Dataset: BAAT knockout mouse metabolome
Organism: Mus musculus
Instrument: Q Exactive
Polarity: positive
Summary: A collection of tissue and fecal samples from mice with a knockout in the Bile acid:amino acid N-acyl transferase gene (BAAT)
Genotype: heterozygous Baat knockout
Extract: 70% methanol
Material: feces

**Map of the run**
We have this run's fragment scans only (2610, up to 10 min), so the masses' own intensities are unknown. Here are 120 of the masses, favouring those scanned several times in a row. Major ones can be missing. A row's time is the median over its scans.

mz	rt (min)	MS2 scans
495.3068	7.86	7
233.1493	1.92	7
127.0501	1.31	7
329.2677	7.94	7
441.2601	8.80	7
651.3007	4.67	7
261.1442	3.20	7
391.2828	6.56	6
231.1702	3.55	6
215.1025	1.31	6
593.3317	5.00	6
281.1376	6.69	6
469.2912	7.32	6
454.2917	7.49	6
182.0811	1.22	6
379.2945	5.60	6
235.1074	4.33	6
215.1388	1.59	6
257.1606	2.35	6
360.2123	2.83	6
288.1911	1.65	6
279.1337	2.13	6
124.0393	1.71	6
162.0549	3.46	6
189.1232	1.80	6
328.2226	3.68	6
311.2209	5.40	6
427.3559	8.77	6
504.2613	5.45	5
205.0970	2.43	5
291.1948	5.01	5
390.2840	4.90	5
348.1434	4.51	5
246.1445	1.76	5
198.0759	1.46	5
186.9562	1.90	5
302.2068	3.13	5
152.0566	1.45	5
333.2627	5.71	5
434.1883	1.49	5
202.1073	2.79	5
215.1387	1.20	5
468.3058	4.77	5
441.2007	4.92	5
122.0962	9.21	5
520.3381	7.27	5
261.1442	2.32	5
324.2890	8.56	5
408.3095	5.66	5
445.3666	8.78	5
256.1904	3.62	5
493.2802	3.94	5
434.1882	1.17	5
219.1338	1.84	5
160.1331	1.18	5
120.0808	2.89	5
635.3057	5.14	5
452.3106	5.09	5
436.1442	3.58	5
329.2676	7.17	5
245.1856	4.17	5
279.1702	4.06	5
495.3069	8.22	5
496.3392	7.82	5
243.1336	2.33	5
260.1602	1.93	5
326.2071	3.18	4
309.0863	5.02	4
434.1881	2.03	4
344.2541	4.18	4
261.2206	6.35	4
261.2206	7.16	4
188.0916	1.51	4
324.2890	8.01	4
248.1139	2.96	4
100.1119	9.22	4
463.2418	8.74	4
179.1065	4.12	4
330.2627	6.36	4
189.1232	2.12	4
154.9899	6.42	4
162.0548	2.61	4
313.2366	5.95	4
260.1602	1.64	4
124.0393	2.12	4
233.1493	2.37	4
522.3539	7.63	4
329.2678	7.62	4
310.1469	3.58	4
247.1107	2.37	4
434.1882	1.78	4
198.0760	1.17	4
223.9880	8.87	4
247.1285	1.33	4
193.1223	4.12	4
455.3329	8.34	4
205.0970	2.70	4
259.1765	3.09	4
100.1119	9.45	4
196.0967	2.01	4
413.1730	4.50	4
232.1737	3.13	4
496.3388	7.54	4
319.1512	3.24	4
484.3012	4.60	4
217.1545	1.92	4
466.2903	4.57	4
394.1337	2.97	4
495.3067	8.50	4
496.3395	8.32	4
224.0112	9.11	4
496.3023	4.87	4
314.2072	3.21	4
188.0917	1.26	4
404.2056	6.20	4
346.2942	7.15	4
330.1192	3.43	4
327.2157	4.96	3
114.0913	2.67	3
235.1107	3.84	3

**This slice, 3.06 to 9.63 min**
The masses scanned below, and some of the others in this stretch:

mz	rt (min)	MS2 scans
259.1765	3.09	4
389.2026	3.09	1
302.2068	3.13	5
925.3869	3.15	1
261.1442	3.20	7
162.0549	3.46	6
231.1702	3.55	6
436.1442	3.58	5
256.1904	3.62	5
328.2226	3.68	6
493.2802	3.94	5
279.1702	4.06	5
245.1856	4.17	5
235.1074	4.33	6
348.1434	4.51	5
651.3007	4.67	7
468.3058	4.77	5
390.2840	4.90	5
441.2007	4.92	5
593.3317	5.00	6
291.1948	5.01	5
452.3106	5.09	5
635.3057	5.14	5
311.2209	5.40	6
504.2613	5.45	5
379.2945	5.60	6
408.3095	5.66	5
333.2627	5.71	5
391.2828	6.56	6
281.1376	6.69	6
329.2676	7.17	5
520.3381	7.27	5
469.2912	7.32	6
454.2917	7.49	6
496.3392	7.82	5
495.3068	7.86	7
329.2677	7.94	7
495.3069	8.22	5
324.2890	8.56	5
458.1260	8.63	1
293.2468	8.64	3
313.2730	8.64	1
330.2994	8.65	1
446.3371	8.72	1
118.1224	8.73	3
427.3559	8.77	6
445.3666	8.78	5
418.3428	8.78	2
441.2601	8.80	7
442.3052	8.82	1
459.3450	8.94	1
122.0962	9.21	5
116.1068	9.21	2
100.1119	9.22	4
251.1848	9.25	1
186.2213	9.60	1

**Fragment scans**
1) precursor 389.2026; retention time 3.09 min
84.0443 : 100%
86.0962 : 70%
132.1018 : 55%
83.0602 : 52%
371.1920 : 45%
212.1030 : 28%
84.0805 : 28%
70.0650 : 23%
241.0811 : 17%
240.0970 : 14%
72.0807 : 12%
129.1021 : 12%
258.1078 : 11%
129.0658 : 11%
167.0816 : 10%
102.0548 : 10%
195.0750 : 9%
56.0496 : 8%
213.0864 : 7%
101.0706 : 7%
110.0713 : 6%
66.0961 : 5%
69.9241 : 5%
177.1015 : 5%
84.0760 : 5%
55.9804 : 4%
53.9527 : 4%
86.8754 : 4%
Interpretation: C16H29N4O7+; most likely C16H28N4O7 as [M+H]+. No structure assigned. Estimated probability 0.99. Likely class: Carboxylic acids and derivatives.
Structure candidates for C16H28N4O7 [M+H]+, most likely first: Gln-Glu-Leu, CC(C)CC(NC(=O)C(CCC(=O)O)NC(=O)C(N)CCC(N)=O)C(=O)O 0.34; Gln-Glu-Ile, CCC(C)C(NC(=O)C(CCC(=O)O)NC(=O)C(N)CCC(N)=O)C(=O)O 0.09; Glu-Gln-Leu, CC(C)CC(NC(=O)C(CCC(N)=O)NC(=O)C(N)CCC(=O)O)C(=O)O 0.08; something else 0.49
Annotated peaks: 56.0496 = C3H6N+; 70.0650 = C4H8N+; 72.0807 = C4H10N+; 83.0602 = C4H7N2+; 84.0443 = C4H6NO+; 84.0805 = C5H10N+; 86.0962 = C5H12N+; 101.0706 = C4H9N2O+; 102.0548 = C4H8NO2+; 110.0713 = C5H8N3+; 129.0658 = C5H9N2O2+; 129.1021 = C6H13N2O+; 132.1018 = C6H14NO2+; 167.0816 = C8H11N2O2+; 177.1015 = C10H13N2O+; 212.1030 = C9H14N3O3+; 213.0864 = C9H13N2O4+; 240.0970 = C10H14N3O4+; 241.0811 = C10H13N2O5+; 258.1078 = C10H16N3O5+; 371.1920 = C16H27N4O6+ loss of H2O

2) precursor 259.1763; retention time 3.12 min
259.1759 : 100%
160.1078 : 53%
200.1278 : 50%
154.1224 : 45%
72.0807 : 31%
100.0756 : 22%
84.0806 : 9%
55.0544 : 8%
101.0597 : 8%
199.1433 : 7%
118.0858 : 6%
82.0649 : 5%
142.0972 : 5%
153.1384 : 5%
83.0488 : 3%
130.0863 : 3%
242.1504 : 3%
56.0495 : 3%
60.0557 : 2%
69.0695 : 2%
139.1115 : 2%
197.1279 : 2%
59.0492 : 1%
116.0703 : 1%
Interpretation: C11H23N4O3+; most likely C11H22N4O3 as [M+H]+. No structure assigned. Estimated probability 0.98. Likely class: Carboxylic acids and derivatives.
Structure candidates for C11H22N4O3 [M+H]+, most likely first: CC(C)C(NC(=O)CCCCNC(=N)N)C(=O)O (in silico) 0.18; 5-[5-(diaminomethylideneamino)pentanoylamino]pentanoic acid, NC(N)=NCCCCC(=O)NCCCCC(=O)O 0.04; something else 0.78
Annotated peaks: 55.0544 = C4H7+; 56.0495 = C3H6N+; 69.0695 = C5H9+; 72.0807 = C4H10N+; 82.0649 = C5H8N+; 83.0488 = C5H7O+; 84.0806 = C5H10N+; 100.0756 = C5H10NO+; 101.0597 = C5H9O2+; 118.0858 = C5H12NO2+; 130.0863 = C6H12NO2+; 142.0972 = C6H12N3O+; 153.1384 = C9H17N2+; 154.1224 = C9H16NO+; 160.1078 = C6H14N3O2+ loss of C5H9NO; 199.1433 = C10H19N2O2+ loss of CH4N2O; 200.1278 = C10H18NO3+ loss of CH5N3; 242.1504 = C11H20N3O3+ loss of NH3; 259.1759 = precursor

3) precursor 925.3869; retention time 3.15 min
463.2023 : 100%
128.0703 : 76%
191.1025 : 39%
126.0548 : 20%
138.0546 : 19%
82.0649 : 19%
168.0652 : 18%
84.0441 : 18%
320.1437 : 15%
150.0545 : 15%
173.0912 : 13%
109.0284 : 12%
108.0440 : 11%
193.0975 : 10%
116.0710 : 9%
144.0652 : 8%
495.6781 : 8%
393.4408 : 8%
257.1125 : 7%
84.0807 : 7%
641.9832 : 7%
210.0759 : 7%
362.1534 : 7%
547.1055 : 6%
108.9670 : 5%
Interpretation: C37H61N6O21+; most likely C37H60N6O21 as [M+H]+. No structure assigned. Estimated probability 0.93. Likely class: Saccharolipids.
Annotated peaks: 82.0649 = C5H8N+; 84.0441 = C4H6NO+; 84.0807 = C5H10N+; 108.0440 = C6H6NO+; 109.0284 = C6H5O2+; 116.0710 = C5H10NO2+; 126.0548 = C6H8NO2+; 128.0703 = C6H10NO2+; 138.0546 = C7H8NO2+; 144.0652 = C6H10NO3+; 150.0545 = C8H8NO2+; 168.0652 = C8H10NO3+; 173.0912 = C7H13N2O3+; 191.1025 = C7H15N2O4+; 193.0975 = C10H13N2O2+; 210.0759 = C10H12NO4+; 257.1125 = C11H17N2O5+; 362.1534 = C26H20NO+; 547.1055 = C20H23N2O16+

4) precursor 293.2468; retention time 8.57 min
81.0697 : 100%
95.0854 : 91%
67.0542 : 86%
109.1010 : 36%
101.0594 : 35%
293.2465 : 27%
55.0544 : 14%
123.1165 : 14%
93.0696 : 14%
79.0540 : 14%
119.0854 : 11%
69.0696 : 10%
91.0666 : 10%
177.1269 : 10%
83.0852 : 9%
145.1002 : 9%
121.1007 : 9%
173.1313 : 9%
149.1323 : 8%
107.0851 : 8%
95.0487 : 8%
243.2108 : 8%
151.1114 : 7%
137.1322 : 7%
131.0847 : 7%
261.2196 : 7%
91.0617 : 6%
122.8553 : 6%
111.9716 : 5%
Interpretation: The ion is C19H33O2+. Estimated probability 1.00.
Annotated peaks: 55.0544 = C4H7+; 67.0542 = C5H7+; 69.0696 = C5H9+; 79.0540 = C6H7+; 81.0697 = C6H9+; 83.0852 = C6H11+; 93.0696 = C7H9+; 95.0487 = C6H7O+; 95.0854 = C7H11+; 101.0594 = C5H9O2+; 107.0851 = C8H11+; 109.1010 = C8H13+; 119.0854 = C9H11+; 121.1007 = C9H13+; 123.1165 = C9H15+; 131.0847 = C10H11+; 137.1322 = C10H17+; 145.1002 = C11H13+; 149.1323 = C11H17+; 151.1114 = C10H15O+; 177.1269 = C12H17O+; 243.2108 = C18H27+; 293.2465 = precursor

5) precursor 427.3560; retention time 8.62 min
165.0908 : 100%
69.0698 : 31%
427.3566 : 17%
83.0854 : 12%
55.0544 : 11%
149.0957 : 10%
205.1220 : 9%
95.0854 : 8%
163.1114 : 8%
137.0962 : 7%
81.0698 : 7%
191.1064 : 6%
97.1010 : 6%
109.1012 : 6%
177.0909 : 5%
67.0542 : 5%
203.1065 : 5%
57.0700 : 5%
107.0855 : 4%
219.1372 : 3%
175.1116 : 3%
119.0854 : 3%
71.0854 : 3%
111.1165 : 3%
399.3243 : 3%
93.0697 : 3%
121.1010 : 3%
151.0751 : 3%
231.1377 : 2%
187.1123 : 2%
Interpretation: The ion is C29H47O2+. Estimated probability 0.99. Likely class: Prenol lipids.
Annotated peaks: 55.0544 = C4H7+; 57.0700 = C4H9+; 67.0542 = C5H7+; 69.0698 = C5H9+; 81.0698 = C6H9+; 83.0854 = C6H11+; 95.0854 = C7H11+; 97.1010 = C7H13+; 107.0855 = C8H11+; 109.1012 = C8H13+; 137.0962 = C9H13O+; 149.0957 = C10H13O+; 163.1114 = C11H15O+; 165.0908 = C10H13O2+; 177.0909 = C11H13O2+; 191.1064 = C12H15O2+; 203.1065 = C13H15O2+; 205.1220 = C13H17O2+; 427.3566 = precursor

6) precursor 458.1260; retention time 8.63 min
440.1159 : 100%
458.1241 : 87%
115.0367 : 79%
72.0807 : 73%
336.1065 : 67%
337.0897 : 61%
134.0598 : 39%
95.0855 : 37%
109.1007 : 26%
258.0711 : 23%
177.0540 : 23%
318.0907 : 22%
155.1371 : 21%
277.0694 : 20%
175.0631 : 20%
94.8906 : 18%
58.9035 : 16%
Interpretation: C17H25NNaO12+; most likely C17H25NO12 as [M+Na]+. No structure assigned. This ion alone may not settle the call. Estimated probability 0.77.
Annotated peaks: 72.0807 = C4H10N+; 95.0855 = C7H11+; 109.1007 = C8H13+; 115.0367 = C3H8NaO3+; 134.0598 = C8H8NO+; 175.0631 = C10H9NO2+•; 177.0540 = C10H9O3+; 277.0694 = C14H13O6+; 336.1065 = C16H18NO7+; 440.1159 = C17H23NNaO11+ loss of H2O; 458.1241 = precursor

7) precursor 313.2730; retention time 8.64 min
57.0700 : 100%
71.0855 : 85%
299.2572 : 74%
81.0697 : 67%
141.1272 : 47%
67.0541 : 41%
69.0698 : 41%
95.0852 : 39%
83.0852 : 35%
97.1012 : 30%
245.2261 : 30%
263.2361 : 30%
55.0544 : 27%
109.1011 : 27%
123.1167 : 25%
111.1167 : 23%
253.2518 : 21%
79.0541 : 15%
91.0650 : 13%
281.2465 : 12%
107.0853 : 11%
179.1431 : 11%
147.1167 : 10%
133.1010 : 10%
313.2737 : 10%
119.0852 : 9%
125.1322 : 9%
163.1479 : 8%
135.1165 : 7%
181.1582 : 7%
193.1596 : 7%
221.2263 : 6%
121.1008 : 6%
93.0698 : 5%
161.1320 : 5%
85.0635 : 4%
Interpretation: The ion is C19H37O3+. Estimated probability 1.00. Likely class: Fatty Acyls.
Annotated peaks: 55.0544 = C4H7+; 57.0700 = C4H9+; 67.0541 = C5H7+; 69.0698 = C5H9+; 71.0855 = C5H11+; 79.0541 = C6H7+; 81.0697 = C6H9+; 83.0852 = C6H11+; 93.0698 = C7H9+; 95.0852 = C7H11+; 97.1012 = C7H13+; 107.0853 = C8H11+; 109.1011 = C8H13+; 111.1167 = C8H15+; 119.0852 = C9H11+; 121.1008 = C9H13+; 123.1167 = C9H15+; 125.1322 = C9H17+; 133.1010 = C10H13+; 135.1165 = C10H15+; 141.1272 = C9H17O+; 147.1167 = C11H15+; 161.1320 = C12H17+; 163.1479 = C12H19+; 181.1582 = C12H21O+; 221.2263 = C16H29+ loss of C3H8O3; 245.2261 = C18H29+; 253.2518 = C17H33O+ loss of C2H4O2; 263.2361 = C18H31O+; 281.2465 = C18H33O2+ loss of CH4O; 299.2572 = C18H35O3+ loss of CH2; 313.2737 = precursor

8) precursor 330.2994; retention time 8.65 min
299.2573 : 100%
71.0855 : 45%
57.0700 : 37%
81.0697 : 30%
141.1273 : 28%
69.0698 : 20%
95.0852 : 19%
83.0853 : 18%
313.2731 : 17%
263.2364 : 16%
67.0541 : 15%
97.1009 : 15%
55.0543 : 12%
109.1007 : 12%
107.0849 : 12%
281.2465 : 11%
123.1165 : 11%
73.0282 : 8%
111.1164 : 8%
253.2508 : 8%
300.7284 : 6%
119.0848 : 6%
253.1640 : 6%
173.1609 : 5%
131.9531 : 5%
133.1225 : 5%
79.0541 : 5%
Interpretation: The ion is C19H40NO3+. Estimated probability 1.00. Likely class: Fatty Acyls.
Annotated peaks: 55.0543 = C4H7+; 57.0700 = C4H9+; 67.0541 = C5H7+; 69.0698 = C5H9+; 71.0855 = C5H11+; 73.0282 = C3H5O2+; 79.0541 = C6H7+; 81.0697 = C6H9+; 83.0853 = C6H11+; 95.0852 = C7H11+; 97.1009 = C7H13+; 107.0849 = C8H11+; 109.1007 = C8H13+; 111.1164 = C8H15+; 119.0848 = C9H11+; 123.1165 = C9H15+; 133.1225 = C7H17O2+; 141.1273 = C9H17O+; 263.2364 = C18H31O+; 281.2465 = C18H33O2+; 299.2573 = C18H35O3+ loss of CH5N; 313.2731 = C19H37O3+ loss of NH3

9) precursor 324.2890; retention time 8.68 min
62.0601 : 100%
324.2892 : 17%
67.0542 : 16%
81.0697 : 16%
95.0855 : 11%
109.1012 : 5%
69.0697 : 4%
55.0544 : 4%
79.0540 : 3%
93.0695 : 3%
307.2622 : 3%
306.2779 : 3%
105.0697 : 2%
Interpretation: [M+H]+ of NAE 18:2, C20H37NO2. Estimated probability 0.99.
Annotated peaks: 55.0544 = C4H7+; 62.0601 = C2H8NO+; 67.0542 = C5H7+; 69.0697 = C5H9+; 81.0697 = C6H9+; 95.0855 = C7H11+; 109.1012 = C8H13+; 324.2892 = precursor

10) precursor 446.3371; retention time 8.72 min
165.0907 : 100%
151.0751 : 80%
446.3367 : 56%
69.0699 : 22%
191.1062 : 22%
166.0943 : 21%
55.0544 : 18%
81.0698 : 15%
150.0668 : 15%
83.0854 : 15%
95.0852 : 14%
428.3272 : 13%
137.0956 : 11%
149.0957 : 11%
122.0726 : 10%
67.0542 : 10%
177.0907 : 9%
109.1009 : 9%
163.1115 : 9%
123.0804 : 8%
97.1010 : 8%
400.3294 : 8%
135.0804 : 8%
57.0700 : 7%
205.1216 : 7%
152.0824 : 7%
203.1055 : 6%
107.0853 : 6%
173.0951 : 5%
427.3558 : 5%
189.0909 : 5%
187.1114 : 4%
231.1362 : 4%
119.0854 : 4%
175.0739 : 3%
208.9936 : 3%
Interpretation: C26H44N3O3+ fits the precursor's mass; [M+H]+ of C26H43N3O3. Structure not assigned.
Annotated peaks: 55.0544 = C4H7+; 57.0700 = C4H9+; 67.0542 = C5H7+; 69.0699 = C5H9+; 81.0698 = C6H9+; 83.0854 = C6H11+; 95.0852 = C7H11+; 97.1010 = C7H13+; 107.0853 = C8H11+; 109.1009 = C8H13+; 123.0804 = C8H11O+; 135.0804 = C9H11O+; 137.0956 = C9H13O+; 149.0957 = C10H13O+; 150.0668 = C7H8N3O+; 151.0751 = C9H11O2+; 152.0824 = C7H10N3O+; 163.1115 = C11H15O+; 165.0907 = C10H13O2+; 173.0951 = C12H13O+; 177.0907 = C11H13O2+; 187.1114 = C13H15O+; 189.0909 = C12H13O2+; 191.1062 = C12H15O2+; 203.1055 = C13H15O2+; 205.1216 = C13H17O2+; 428.3272 = C26H42N3O2+ loss of H2O; 446.3367 = precursor

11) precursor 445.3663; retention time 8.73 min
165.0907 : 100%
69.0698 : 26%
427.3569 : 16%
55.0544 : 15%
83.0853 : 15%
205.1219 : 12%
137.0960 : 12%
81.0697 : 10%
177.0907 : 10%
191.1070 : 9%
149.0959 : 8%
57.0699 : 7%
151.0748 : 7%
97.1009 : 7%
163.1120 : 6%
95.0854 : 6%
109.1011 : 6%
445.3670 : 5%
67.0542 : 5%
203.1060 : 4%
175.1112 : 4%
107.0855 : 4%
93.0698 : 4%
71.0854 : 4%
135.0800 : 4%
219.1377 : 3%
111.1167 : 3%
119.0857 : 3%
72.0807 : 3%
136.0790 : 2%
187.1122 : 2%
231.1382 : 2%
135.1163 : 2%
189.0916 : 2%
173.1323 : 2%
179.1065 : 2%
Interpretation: The ion is C29H49O3+. Estimated probability 1.00. Likely class: Prenol lipids.
Annotated peaks: 55.0544 = C4H7+; 57.0699 = C4H9+; 67.0542 = C5H7+; 69.0698 = C5H9+; 81.0697 = C6H9+; 83.0853 = C6H11+; 95.0854 = C7H11+; 97.1009 = C7H13+; 109.1011 = C8H13+; 137.0960 = C9H13O+; 149.0959 = C10H13O+; 151.0748 = C9H11O2+; 163.1120 = C11H15O+; 165.0907 = C10H13O2+; 175.1112 = C12H15O+; 177.0907 = C11H13O2+; 191.1070 = C12H15O2+; 203.1060 = C13H15O2+; 205.1219 = C13H17O2+; 427.3569 = C29H47O2+ loss of H2O; 445.3670 = precursor

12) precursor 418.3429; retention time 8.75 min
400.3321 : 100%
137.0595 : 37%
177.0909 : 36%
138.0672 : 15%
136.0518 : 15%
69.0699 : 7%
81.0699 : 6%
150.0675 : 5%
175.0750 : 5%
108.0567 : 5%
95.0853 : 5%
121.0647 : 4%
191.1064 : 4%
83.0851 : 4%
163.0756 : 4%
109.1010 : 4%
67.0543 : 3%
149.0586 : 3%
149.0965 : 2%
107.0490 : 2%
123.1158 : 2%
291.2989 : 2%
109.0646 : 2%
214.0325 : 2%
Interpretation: Precursor loses H2O to 400.3321. Candidate ion formulas, none certain: C25H44N3O2+, score 0.73. If right, neutral C25H43N3O2, [M+H]+. Assuming C25H44N3O2+: fragments: 400.3321 C25H42N3O+, 191.1064 C12H15O2+, 177.0909 C11H13O2+, 175.0750 C11H11O2+, 163.0756 C10H11O2+, 137.0595 C8H9O2+, 121.0647 C8H9O+, 95.0853 C7H11+, 83.0851 C6H11+, 81.0699 C6H9+, 69.0699 C5H9+.

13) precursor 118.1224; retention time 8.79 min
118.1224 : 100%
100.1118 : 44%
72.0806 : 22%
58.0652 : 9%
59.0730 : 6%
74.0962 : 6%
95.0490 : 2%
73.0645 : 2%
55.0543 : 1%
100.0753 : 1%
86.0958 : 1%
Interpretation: Tentatively N,N-Diethylethanolamine, CCN(CC)CCO (C6H15NO, [M+H]+). Estimated probability 0.60. Likely class: Organonitrogen compounds.
Structure candidates for C6H15NO [M+H]+, most likely first: N,N-Diethylethanolamine, CCN(CC)CCO 0.60; something else 0.40
Annotated peaks: 58.0652 = C3H8N+ loss of C3H8O; 72.0806 = C4H10N+ loss of C2H6O; 74.0962 = C4H12N+ loss of C2H4O; 100.1118 = C6H14N+ loss of H2O; 118.1224 = precursor

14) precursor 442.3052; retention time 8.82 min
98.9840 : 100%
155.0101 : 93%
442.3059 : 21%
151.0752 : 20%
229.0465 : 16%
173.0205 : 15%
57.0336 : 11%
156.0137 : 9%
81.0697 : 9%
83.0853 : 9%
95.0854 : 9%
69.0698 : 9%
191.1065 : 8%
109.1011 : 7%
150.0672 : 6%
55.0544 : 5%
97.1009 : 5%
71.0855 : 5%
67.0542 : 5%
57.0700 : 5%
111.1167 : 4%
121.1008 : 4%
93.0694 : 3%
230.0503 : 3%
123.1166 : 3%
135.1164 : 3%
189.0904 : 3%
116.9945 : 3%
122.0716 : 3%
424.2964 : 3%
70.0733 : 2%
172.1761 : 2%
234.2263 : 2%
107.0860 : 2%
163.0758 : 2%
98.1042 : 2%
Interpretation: Fragments with one fitting formula: 109.1011 C8H13+, 97.1009 C7H13+, 95.0854 C7H11+, 83.0853 C6H11+, 81.0697 C6H9+, 69.0698 C5H9+, 57.0336 C3H5O+, 55.0544 C4H7+.

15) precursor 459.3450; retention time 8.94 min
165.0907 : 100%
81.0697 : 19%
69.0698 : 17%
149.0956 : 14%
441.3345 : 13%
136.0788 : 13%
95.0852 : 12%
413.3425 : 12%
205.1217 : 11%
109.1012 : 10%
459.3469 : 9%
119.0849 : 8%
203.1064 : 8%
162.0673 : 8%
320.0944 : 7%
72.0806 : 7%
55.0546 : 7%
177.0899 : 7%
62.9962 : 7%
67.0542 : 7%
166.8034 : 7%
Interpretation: The ion is C29H47O4+. Estimated probability 1.00.
Annotated peaks: 55.0546 = C4H7+; 67.0542 = C5H7+; 69.0698 = C5H9+; 81.0697 = C6H9+; 95.0852 = C7H11+; 109.1012 = C8H13+; 119.0849 = C9H11+; 149.0956 = C10H13O+; 165.0907 = C10H13O2+; 177.0899 = C11H13O2+; 203.1064 = C13H15O2+; 205.1217 = C13H17O2+; 413.3425 = C28H45O2+ loss of CH2O2; 441.3345 = C29H45O3+ loss of H2O; 459.3469 = precursor

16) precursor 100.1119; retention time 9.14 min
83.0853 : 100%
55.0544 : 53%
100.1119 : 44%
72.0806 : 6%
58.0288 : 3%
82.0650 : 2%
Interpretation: The ion is C6H14N+. Estimated probability 1.00. Likely class: Organonitrogen compounds.
Annotated peaks: 55.0544 = C4H7+ loss of C2H7N; 72.0806 = C4H10N+ loss of C2H4; 83.0853 = C6H11+ loss of NH3; 100.1119 = precursor

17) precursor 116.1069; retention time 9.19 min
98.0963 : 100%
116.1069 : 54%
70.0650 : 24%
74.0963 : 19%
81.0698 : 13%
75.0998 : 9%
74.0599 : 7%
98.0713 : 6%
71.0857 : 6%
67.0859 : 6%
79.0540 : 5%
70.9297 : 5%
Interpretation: The ion is C6H14NO+. Estimated probability 1.00.
Annotated peaks: 70.0650 = C4H8N+ loss of C2H6O; 71.0857 = C5H11+ loss of CH3NO; 74.0599 = C3H8NO+ loss of C3H6; 74.0963 = C4H12N+ loss of C2H2O; 81.0698 = C6H9+ loss of H2O + NH3; 98.0963 = C6H12N+ loss of H2O; 116.1069 = precursor

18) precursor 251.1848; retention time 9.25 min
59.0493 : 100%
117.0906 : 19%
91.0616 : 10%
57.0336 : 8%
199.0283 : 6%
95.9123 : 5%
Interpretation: C12H27O5+; most likely C12H26O5 as [M+H]+. No structure assigned. Estimated probability 0.96. Likely class: Organooxygen compounds.
Structure candidates for C12H26O5 [M+H]+, most likely first: Tetrapropylene glycol, CC(O)COC(C)COC(C)COC(C)CO 0.54; CC(O)COCC(C)OC(C)COCC(C)O 0.07; 1-[2-[2-(2-hydroxypropoxy)propoxy]propoxy]propan-2-ol, CC(O)COCC(C)OCC(C)OCC(C)O 0.06; 3-[3-[3-(3-hydroxypropoxy)propoxy]propoxy]propan-1-ol, OCCCOCCCOCCCOCCCO 0.04; something else 0.29
Annotated peaks: 57.0336 = C3H5O+; 59.0493 = C3H7O+; 117.0906 = C6H13O2+

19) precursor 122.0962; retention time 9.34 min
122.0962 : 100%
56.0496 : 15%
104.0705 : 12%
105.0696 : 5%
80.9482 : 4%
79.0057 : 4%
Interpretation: C8H12N+; most likely C8H11N as [M+H]+. No structure assigned. Estimated probability 0.91.
Structure candidates for C8H11N [M+H]+, most likely first: 2,7-dihydro-1H-azonine, C1=CCC=CNCC=C1 0.12; tricyclo[3.2.1.02,4]oct-6-en-3-amine, NC1C2C3C=CC(C3)C12 0.07; cyclohepta-1,4,6-trien-1-ylmethanamine, NCC1=CCC=CC=C1 0.05; Phenethylamine, NCCc1ccccc1 0.04; Phenylethylamine, CC(N)c1ccccc1 0.04; something else 0.68
Annotated peaks: 56.0496 = C3H6N+ loss of C5H6; 105.0696 = C8H9+ loss of NH3; 122.0962 = precursor

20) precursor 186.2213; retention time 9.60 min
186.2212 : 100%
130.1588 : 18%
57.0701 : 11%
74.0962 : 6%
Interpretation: The ion is C12H28N+. Estimated probability 1.00. Likely class: Organonitrogen compounds.
Annotated peaks: 57.0701 = C4H9+; 74.0962 = C4H12N+; 130.1588 = C8H20N+ loss of C4H8; 186.2212 = precursor

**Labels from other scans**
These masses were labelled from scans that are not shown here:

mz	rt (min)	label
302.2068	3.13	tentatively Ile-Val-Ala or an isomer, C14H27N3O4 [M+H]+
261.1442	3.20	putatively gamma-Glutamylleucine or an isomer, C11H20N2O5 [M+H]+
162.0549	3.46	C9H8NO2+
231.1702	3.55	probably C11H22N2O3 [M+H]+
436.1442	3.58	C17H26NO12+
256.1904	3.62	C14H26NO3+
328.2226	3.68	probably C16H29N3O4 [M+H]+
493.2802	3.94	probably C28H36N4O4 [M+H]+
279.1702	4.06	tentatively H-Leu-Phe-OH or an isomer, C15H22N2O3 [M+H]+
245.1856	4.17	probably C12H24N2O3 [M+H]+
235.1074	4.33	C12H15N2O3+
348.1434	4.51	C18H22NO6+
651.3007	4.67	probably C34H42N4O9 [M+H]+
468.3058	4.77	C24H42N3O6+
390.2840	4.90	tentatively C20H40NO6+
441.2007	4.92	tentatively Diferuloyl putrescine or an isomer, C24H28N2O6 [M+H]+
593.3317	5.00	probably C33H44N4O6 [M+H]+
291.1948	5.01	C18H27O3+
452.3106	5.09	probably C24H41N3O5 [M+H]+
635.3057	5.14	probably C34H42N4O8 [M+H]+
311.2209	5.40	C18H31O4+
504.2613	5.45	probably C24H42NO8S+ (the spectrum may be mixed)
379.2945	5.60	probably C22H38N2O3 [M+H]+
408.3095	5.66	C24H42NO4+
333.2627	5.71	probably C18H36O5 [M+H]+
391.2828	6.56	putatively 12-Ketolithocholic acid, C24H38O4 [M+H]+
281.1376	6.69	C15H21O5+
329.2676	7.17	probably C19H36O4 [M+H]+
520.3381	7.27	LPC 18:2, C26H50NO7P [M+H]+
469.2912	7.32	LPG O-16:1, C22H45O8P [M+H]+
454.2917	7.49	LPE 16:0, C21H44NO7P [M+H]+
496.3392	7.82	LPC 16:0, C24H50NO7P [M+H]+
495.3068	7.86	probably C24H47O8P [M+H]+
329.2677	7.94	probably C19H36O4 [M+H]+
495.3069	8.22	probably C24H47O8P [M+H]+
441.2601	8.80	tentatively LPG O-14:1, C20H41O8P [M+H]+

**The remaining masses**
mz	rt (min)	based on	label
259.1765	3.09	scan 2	probably C11H22N4O3 [M+H]+
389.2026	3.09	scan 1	probably C16H28N4O7 [M+H]+
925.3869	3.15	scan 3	probably C37H60N6O21 [M+H]+
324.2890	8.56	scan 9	NAE 18:2, C20H37NO2 [M+H]+
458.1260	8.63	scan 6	probably C17H25NO12 [M+Na]+
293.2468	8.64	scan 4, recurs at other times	C19H33O2+ (perhaps background, or a peak's tail)
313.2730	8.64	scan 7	C19H37O3+
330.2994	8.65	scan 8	C19H40NO3+
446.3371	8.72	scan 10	probably C26H43N3O3 [M+H]+
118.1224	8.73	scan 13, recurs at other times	tentatively N,N-Diethylethanolamine, C6H15NO [M+H]+, usually a lab contaminant (perhaps background, or a peak's tail)
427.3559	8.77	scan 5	C29H47O2+
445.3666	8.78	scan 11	C29H49O3+
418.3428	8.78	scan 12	unknown
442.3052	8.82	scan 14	unknown
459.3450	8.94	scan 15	C29H47O4+
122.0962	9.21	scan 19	probably C8H11N [M+H]+
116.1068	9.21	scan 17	C6H14NO+
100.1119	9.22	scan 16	C6H14N+
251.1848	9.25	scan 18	probably C12H26O5 [M+H]+
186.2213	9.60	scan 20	C12H28N+